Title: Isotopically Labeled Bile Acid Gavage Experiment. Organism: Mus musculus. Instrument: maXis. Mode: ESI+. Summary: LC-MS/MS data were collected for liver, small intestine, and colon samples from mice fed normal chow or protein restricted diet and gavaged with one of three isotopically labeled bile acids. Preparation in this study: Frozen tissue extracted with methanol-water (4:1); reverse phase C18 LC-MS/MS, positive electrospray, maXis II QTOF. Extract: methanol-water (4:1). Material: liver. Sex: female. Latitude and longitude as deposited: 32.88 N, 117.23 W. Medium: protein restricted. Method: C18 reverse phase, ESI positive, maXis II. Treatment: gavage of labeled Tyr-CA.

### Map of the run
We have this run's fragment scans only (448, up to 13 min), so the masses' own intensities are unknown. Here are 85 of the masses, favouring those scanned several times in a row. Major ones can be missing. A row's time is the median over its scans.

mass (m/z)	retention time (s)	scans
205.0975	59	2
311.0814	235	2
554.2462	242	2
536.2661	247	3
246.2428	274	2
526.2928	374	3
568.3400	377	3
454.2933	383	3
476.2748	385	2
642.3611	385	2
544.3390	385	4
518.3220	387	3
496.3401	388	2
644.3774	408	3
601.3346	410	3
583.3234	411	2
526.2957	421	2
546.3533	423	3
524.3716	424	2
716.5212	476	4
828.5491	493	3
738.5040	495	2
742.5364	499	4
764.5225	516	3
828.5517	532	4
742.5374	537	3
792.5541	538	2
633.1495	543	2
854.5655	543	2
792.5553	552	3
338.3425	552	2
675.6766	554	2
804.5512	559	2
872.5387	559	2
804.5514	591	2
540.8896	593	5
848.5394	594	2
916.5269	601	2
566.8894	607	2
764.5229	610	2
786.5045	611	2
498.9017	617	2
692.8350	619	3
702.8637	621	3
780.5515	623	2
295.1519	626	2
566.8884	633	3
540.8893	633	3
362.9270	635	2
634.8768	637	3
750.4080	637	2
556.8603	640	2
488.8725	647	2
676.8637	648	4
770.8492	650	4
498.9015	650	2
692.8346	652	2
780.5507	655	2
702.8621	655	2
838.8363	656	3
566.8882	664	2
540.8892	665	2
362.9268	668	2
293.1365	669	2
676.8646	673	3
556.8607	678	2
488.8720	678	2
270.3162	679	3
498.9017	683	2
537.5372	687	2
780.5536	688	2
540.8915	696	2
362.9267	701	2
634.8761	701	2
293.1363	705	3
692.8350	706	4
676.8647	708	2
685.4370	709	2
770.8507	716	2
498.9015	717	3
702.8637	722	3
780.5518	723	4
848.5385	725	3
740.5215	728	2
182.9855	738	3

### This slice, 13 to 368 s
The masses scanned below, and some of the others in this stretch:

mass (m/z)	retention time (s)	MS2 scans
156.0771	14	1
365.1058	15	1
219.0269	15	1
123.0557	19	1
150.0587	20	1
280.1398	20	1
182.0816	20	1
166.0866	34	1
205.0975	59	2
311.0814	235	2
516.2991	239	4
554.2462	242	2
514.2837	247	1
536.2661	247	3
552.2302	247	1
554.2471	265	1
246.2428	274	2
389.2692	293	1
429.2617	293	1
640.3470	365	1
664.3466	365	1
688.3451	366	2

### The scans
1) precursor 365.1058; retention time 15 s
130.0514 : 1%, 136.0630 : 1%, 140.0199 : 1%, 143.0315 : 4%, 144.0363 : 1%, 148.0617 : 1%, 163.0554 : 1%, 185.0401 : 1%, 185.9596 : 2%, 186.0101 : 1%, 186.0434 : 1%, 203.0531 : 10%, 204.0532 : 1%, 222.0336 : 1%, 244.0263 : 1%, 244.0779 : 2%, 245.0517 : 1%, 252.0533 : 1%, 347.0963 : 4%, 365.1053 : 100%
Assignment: C12H22NaO11+; most likely C12H22O11 as [M+Na]+. No structure assigned. (p = 0.85).
Peak assignments:
143.0315 C4H8NaO4+
203.0531 C6H12NaO6+
245.0517 C6H13O10+
347.0963 C12H20NaO10+ loss of H2O
365.1053 C12H22NaO11+ precursor

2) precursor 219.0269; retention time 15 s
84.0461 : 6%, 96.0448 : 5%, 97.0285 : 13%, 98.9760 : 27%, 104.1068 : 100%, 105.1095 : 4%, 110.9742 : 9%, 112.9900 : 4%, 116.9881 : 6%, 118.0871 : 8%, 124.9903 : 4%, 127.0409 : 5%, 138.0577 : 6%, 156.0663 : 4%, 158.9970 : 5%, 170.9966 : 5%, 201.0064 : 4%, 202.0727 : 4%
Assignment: No formula scored well. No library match.

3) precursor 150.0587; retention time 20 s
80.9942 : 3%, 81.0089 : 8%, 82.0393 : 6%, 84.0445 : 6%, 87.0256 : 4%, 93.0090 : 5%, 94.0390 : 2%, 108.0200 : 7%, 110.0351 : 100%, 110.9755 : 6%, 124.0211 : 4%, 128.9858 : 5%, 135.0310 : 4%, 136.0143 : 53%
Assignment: Best ion formula, uncertain: C5H12NO2S+. Much of the strong signal is not assigned to this ion.

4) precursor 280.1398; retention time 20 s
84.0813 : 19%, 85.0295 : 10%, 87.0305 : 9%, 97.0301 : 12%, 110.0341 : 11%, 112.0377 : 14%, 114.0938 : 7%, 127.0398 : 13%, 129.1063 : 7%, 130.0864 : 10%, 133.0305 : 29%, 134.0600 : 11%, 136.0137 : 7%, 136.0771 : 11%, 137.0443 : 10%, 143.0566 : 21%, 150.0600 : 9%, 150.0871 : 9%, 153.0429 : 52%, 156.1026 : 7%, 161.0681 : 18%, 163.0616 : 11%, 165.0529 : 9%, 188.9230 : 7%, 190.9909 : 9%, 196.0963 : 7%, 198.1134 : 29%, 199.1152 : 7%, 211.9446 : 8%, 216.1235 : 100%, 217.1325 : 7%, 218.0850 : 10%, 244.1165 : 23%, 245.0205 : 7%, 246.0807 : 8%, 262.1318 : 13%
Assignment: Best ion formula, uncertain: C11H22NO7+. (p = 0.70). Likely class: Carboxylic acids and derivatives.
Possible structures for C11H21NO7 [M+H]+ (probability):
CC(C)C(NCC(=O)C(O)C(O)C(O)CO)C(=O)O: 0.09
N-(1-Deoxy-1-fructosyl)valine, CC(C)C(NCC1(O)OC(CO)C(O)C1O)C(=O)O: 0.08
CC(C)C(NC(C=O)C(O)C(O)C(O)CO)C(=O)O: 0.06
not listed: 0.77
Peak assignments:
84.0813 C5H10N+
85.0295 C4H5O2+
127.0398 C6H7O3+
130.0864 C6H12NO2+
134.0600 C8H8NO+
137.0443 C4H9O5+
153.0429 C7H7NO3+•
156.1026 C8H14NO2+
196.0963 C10H14NO3+
198.1134 C10H16NO3+
216.1235 C10H18NO4+ loss of CH2O2 + H2O

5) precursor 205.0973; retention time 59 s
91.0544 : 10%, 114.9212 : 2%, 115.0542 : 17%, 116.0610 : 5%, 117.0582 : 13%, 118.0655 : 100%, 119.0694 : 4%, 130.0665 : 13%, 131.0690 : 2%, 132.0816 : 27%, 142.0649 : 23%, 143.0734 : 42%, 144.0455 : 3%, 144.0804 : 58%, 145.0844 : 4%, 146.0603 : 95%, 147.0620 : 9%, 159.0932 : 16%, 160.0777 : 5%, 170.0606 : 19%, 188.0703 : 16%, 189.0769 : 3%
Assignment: Putatively Tryptophan (C11H12N2O2, [M+H]+): NC(Cc1c[nH]c2ccccc12)C(=O)O.
Peak assignments:
91.0544 C7H7+
115.0542 C9H7+ loss of C2H6N2O2
117.0582 C8H7N+•
118.0655 C8H8N+ (piece *c1c[nH]c2ccccc12)
132.0816 C9H10N+ (piece *Cc1c[nH]c2ccccc12)
142.0649 C10H8N+ loss of CH5NO2
143.0734 C10H9N+•
144.0804 C10H10N+ loss of CH3NO2
146.0603 C9H8NO+ loss of C2H5NO
170.0606 C11H8NO+ loss of H2O + NH3
188.0703 C11H10NO2+ loss of NH3

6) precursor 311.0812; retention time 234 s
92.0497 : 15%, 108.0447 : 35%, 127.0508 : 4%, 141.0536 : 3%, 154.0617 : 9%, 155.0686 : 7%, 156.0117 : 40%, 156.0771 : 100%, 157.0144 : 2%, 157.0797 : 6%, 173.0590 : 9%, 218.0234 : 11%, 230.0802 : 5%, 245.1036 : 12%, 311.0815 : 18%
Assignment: [M+H]+ of C12H14N4O4S, probably Sulfadimethoxine, COc1cc(NS(=O)(=O)c2ccc(N)cc2)nc(OC)n1. (p = 0.79). Likely class: Benzene and substituted derivatives.
Possible structures for C12H14N4O4S [M+H]+ (probability):
Sulfadimethoxine, COc1cc(NS(=O)(=O)c2ccc(N)cc2)nc(OC)n1: 0.79
sulphamoprine, COc1cc(OC)nc(NS(=O)(=O)c2ccc(N)cc2)n1: 0.09
Sulfadoxine, COc1ncnc(NS(=O)(=O)c2ccc(N)cc2)c1OC: 0.05
not listed: 0.07
Peak assignments:
92.0497 C6H6N+ (piece *c1ccc(N)cc1)
108.0447 C6H6NO+
154.0617 C6H8N3O2+ (piece *Nc1cc(OC)nc(OC)n1)
156.0117 C6H6NO2S+ (piece *S(=O)(=O)c1ccc(N)cc1)
156.0771 C6H10N3O2+ (piece *Nc1cc(OC)nc(OC)n1)
218.0234 C6H8N3O4S+ (piece *S(=O)(=O)Nc1cc(OC)nc(OC)n1)
245.1036 C12H13N4O2+ loss of H2O2S
311.0815 C12H15N4O4S+ precursor

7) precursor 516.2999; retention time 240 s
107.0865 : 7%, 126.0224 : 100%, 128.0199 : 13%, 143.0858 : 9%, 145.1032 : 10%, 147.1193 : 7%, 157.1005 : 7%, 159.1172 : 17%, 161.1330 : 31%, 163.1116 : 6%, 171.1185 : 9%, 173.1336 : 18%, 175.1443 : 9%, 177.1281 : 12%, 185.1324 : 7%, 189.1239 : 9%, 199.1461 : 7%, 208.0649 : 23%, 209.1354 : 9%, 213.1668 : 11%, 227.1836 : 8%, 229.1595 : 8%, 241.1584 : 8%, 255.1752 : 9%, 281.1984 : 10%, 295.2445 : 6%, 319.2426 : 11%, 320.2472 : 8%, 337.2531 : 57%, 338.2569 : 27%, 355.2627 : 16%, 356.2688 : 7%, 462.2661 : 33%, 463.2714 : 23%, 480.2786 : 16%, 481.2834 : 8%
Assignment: C26H46NO7S+; most likely C26H45NO7S as [M+H]+. No structure assigned. (p = 0.95). Likely class: Steroids and steroid derivatives.
Peak assignments:
107.0865 C8H11+
126.0224 C2H8NO3S+
128.0199 CH6NO6+
143.0858 C11H11+
159.1172 C12H15+
161.1330 C12H17+
163.1116 C11H15O+
173.1336 C13H17+
177.1281 C12H17O+
185.1324 C14H17+
208.0649 C7H14NO4S+
209.1354 C13H21S+
213.1668 C13H25S+
227.1836 C14H27S+
229.1595 C16H21O+
241.1584 C17H21O+
255.1752 C18H23O+
319.2426 C24H31+
337.2531 C24H33O+
355.2627 C24H35O2+
463.2714 C23H43O7S+ loss of C3H3N
480.2786 C26H42NO5S+ loss of 2 H2O

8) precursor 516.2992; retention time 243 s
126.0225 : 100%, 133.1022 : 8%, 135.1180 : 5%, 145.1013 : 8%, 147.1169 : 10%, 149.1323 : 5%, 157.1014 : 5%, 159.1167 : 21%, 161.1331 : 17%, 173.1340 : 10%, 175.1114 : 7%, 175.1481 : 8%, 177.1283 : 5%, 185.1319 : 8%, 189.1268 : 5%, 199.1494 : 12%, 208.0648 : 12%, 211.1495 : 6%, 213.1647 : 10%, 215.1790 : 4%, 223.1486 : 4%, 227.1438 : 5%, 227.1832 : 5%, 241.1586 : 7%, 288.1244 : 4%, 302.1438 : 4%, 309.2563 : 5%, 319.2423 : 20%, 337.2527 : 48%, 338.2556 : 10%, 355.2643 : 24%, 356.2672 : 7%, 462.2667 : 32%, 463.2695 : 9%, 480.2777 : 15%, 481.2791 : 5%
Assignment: C26H46NO7S+; most likely C26H45NO7S as [M+H]+. No structure assigned. (p = 0.98). Likely class: Steroids and steroid derivatives.
Peak assignments:
126.0225 C2H8NO3S+
133.1022 C10H13+
135.1180 C10H15+
145.1013 C11H13+
147.1169 C11H15+
149.1323 C11H17+
157.1014 C12H13+
159.1167 C12H15+
161.1331 C12H17+
175.1114 C12H15O+
175.1481 C13H19+
177.1283 C12H17O+
199.1494 C15H19+
208.0648 C7H14NO4S+
211.1495 C16H19+
213.1647 C16H21+
215.1790 C16H23+
223.1486 C17H19+
227.1438 C16H19O+
227.1832 C14H27S+
241.1586 C17H21O+
302.1438 C14H24NO4S+
319.2423 C24H31+
337.2527 C24H33O+
355.2643 C24H35O2+
462.2667 C26H40NO4S+ loss of 3 H2O
480.2777 C26H42NO5S+ loss of 2 H2O

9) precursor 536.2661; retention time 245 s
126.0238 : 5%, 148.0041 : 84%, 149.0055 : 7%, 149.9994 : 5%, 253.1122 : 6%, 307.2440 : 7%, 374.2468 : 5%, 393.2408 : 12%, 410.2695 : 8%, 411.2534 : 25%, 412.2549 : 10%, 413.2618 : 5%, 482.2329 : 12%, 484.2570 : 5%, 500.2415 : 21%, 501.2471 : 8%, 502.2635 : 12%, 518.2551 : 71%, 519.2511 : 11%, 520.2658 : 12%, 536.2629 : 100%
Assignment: Level 3: C26H43NO7S | [M+Na]+ | CC(C=CC(=O)NCCS(=O)(=O)O)C1CCC2C3C(O)C(O)C4CC(O)CCC4(C)C3CCC12C or isomer.
Peak assignments:
149.9994 C5H5NNaOS+
518.2551 C26H41NNaO6S+ loss of H2O
536.2629 C26H43NNaO7S+ precursor

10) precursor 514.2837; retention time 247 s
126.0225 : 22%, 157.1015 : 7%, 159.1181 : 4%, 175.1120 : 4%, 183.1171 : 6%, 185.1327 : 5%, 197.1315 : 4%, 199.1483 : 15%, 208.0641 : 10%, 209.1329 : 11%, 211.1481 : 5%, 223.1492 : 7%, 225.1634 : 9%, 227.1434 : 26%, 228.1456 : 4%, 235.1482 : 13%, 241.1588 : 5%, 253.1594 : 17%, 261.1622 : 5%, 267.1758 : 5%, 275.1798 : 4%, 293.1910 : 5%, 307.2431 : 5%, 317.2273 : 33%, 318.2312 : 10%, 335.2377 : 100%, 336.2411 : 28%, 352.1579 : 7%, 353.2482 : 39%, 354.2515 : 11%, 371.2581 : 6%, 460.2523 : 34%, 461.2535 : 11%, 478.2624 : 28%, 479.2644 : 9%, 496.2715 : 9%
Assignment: Comes out with scan 9, and the two masses fit one molecule, C26H43NO7S, as [M+Na]+ there and [M+H]+ here. Going by this scan only: [M+H]+ of C26H43NO7S, probably 7-oxo-taurodeoxycholate, CC(CCC(=O)NCCS(=O)(=O)O)C1CCC2C3C(=O)CC4CC(O)CCC4(C)C3CC(O)C12C. (p = 0.70). Likely class: Steroids and steroid derivatives.
Possible structures for C26H43NO7S [M+H]+ (probability):
7-oxo-taurodeoxycholate, CC(CCC(=O)NCCS(=O)(=O)O)C1CCC2C3C(=O)CC4CC(O)CCC4(C)C3CC(O)C12C: 0.70
not listed: 0.30
Peak assignments:
126.0225 C2H8NO3S+
157.1015 C12H13+
159.1181 C12H15+
175.1120 C12H15O+
183.1171 C14H15+
185.1327 C14H17+
199.1483 C15H19+
208.0641 C7H14NO4S+ (piece *C(C)CCC(=O)NCCS(=O)(=O)O)
209.1329 C16H17+
211.1481 C16H19+
223.1492 C17H19+
225.1634 C17H21+
227.1434 C16H19O+
235.1482 C18H19+
241.1588 C17H21O+
253.1594 C18H21O+
267.1758 C19H23O+
275.1798 C21H23+
307.2431 C23H31+
317.2273 C24H29+
335.2377 C24H31O+
352.1579 C18H26NO4S+
353.2482 C24H33O2+
371.2581 C24H35O3+
460.2523 C26H38NO4S+ loss of 3 H2O
478.2624 C26H40NO5S+ loss of 2 H2O
496.2715 C26H42NO6S+ loss of H2O

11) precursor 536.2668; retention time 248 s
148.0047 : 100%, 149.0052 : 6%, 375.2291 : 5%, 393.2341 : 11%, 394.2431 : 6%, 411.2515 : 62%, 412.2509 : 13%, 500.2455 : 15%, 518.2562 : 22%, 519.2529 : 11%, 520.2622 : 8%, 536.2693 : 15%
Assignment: Elutes with scan 10, and together they fit one molecule, C26H43NO7S, as [M+H]+ there and [M+Na]+ here. So this ion is probably C26H43NNaO7S+.
Peak assignments:
148.0047 C2H7NNaO3S+
393.2341 C22H35NO3S+•
394.2431 C22H36NO3S+
411.2515 C24H36NaO4+
518.2562 C26H41NNaO6S+ loss of H2O
536.2693 C26H43NNaO7S+ precursor

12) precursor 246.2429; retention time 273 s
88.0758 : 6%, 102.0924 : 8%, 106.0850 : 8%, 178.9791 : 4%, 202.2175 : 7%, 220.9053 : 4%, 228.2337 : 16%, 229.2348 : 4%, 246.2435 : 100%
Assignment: The ion is C14H32NO2+. (p = 1.00).
Peak assignments:
202.2175 C12H28NO+ loss of C2H4O
228.2337 C14H30NO+ loss of H2O
246.2435 C14H32NO2+ precursor

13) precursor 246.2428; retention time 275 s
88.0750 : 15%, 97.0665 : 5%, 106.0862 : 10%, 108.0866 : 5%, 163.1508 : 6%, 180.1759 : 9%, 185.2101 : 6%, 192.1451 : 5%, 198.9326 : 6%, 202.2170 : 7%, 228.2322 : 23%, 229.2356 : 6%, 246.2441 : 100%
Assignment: The ion is C14H32NO2+. (p = 0.99).
Peak assignments:
88.0750 C4H10NO+
106.0862 C4H12NO2+
180.1759 C12H22N+
202.2170 C12H28NO+ loss of C2H4O
228.2322 C14H30NO+ loss of H2O
246.2441 C14H32NO2+ precursor

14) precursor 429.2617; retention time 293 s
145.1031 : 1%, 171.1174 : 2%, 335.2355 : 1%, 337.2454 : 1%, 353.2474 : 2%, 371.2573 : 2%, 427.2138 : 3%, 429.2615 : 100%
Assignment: The ion is C24H38NaO5+. (p = 0.98). Likely class: Steroids and steroid derivatives. This scan alone may not settle the call.
Peak assignments:
171.1174 C13H15+
335.2355 C22H32NaO+ loss of C2H6O4
429.2615 C24H38NaO5+ precursor

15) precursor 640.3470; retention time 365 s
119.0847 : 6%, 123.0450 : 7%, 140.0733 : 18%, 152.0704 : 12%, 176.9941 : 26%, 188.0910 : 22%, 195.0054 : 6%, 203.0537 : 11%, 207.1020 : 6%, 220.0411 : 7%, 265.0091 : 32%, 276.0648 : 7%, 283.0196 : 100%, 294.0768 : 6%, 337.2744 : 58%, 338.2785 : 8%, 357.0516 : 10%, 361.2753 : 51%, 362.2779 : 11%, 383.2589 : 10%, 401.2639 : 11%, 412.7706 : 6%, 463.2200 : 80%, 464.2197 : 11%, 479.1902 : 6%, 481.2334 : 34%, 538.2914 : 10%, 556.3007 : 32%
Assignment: Best ion formula, uncertain: C29H55NO12P+.

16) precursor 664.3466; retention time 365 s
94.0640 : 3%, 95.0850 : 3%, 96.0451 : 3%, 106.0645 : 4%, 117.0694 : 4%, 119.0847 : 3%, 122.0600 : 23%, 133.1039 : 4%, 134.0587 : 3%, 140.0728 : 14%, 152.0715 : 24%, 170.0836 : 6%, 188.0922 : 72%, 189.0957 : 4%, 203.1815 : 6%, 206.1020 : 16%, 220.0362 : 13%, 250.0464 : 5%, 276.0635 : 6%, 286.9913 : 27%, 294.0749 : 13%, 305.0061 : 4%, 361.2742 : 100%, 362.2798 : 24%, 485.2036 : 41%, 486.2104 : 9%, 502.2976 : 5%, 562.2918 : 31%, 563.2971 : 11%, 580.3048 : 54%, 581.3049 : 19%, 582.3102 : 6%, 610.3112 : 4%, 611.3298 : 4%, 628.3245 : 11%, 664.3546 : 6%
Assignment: C31H55NO12P+; most likely C31H54NO12P as [M+H]+. No structure assigned. (p = 0.79).
Possible structures for C31H54NO12P [M+H]+ (probability):
CCCCCC=CCC=CCC=CCC=CCCCC(=O)OC(CO)COP(=O)(O)OCCNCC1(O)OCC(O)C(O)C1O (in silico): 0.13
CCCCCC=CCC=CCC=CCC=CCCCC(=O)OCC(O)COP(=O)(O)OCCNCC1(O)OCC(O)C(O)C1O (in silico): 0.06
not listed: 0.81
Peak assignments:
122.0600 C7H8NO+
152.0715 C8H10NO2+
188.0922 C8H14NO4+
206.1020 C8H16NO5+
220.0362 C11H8O5+•
276.0635 C10H15NO6P+
294.0749 C10H17NO7P+
361.2742 C23H37O3+
486.2104 C19H37NO11P+
580.3048 C30H47NO8P+
628.3245 C31H51NO10P+ loss of 2 H2O
664.3546 C31H55NO12P+ precursor

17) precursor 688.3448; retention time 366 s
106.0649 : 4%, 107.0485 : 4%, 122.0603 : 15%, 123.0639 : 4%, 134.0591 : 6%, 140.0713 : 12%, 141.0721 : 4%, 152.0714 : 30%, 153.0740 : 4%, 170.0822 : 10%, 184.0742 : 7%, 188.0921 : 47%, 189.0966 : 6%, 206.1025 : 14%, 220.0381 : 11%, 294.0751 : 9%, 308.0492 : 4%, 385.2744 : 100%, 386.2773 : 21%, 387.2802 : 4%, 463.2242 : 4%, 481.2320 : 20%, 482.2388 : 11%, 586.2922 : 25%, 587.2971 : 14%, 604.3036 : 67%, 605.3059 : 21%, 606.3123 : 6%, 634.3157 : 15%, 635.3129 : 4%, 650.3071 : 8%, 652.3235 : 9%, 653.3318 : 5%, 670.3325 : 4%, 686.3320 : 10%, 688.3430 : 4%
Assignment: [M+H]+ of C33H54NO12P; a weak lead is CCC=CCC=CCC=CCC=CCC=CCC=CCCC(=O)OC(CO)COP(=O)(O)OCCNCC1(O)OCC(O)C(O)C1O or something close to it. (p = 0.51).
Possible structures for C33H54NO12P [M+H]+ (probability):
CCC=CCC=CCC=CCC=CCC=CCC=CCCC(=O)OC(CO)COP(=O)(O)OCCNCC1(O)OCC(O)C(O)C1O: 0.37
CCC=CCC=CCC=CCC=CCC=CCC=CCCC(=O)OCC(O)COP(=O)(O)OCCNCC1(O)OCC(O)C(O)C1O: 0.33
not listed: 0.30
Peak assignments:
106.0649 C7H8N+
122.0603 C7H8NO+
140.0713 C7H10NO2+
152.0714 C8H10NO2+
170.0822 C8H12NO3+
184.0742 C5H15NO4P+
188.0921 C8H14NO4+
206.1025 C8H16NO5+
220.0381 C7H11NO5P+
294.0751 C10H17NO7P+
385.2744 C25H37O3+
587.2971 C29H48O10P+
604.3036 C32H47NO8P+
634.3157 C33H49NO9P+ loss of 3 H2O
652.3235 C33H51NO10P+ loss of 2 H2O
688.3430 C33H55NO12P+ precursor

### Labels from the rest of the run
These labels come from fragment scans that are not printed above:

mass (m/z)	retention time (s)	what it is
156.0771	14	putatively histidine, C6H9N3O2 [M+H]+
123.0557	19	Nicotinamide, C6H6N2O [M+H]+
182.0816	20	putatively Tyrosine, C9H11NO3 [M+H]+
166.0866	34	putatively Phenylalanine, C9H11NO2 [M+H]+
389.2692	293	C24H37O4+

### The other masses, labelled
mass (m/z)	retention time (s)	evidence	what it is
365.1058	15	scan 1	probably C12H22O11 [M+Na]+
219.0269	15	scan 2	not assigned
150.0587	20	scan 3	tentatively C5H12NO2S+ (the spectrum may be mixed)
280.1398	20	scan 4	tentatively C11H22NO7+
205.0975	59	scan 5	putatively Tryptophan, C11H12N2O2 [M+H]+
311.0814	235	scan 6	likely Sulfadimethoxine, C12H14N4O4S [M+H]+, often an added standard
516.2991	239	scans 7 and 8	probably C26H45NO7S [M+H]+
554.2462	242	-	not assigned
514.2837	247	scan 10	likely 7-oxo-taurodeoxycholate, C26H43NO7S [M+H]+
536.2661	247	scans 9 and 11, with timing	tentatively CC(C=CC(=O)NCCS(=O)(=O)O)C1CCC2C3C(O)C(O)C4CC(O)CCC4(C)C3CCC12C or an isomer, C26H43NO7S [M+Na]+, though it may just be [M+Na]+ of the molecule that gives 514.2837 (likely 7-oxo-taurodeoxycholate)
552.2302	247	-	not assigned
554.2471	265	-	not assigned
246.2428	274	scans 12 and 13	C14H32NO2+
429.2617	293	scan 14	probably C24H38NaO5+
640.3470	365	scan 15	tentatively C29H55NO12P+
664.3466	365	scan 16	probably C31H54NO12P [M+H]+
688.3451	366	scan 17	tentatively CCC=CCC=CCC=CCC=CCC=CCC=CCCC(=O)OC(CO)COP(=O)(O)OCCNCC1(O)OCC(O)C(O)C1O or an isomer, C33H54NO12P [M+H]+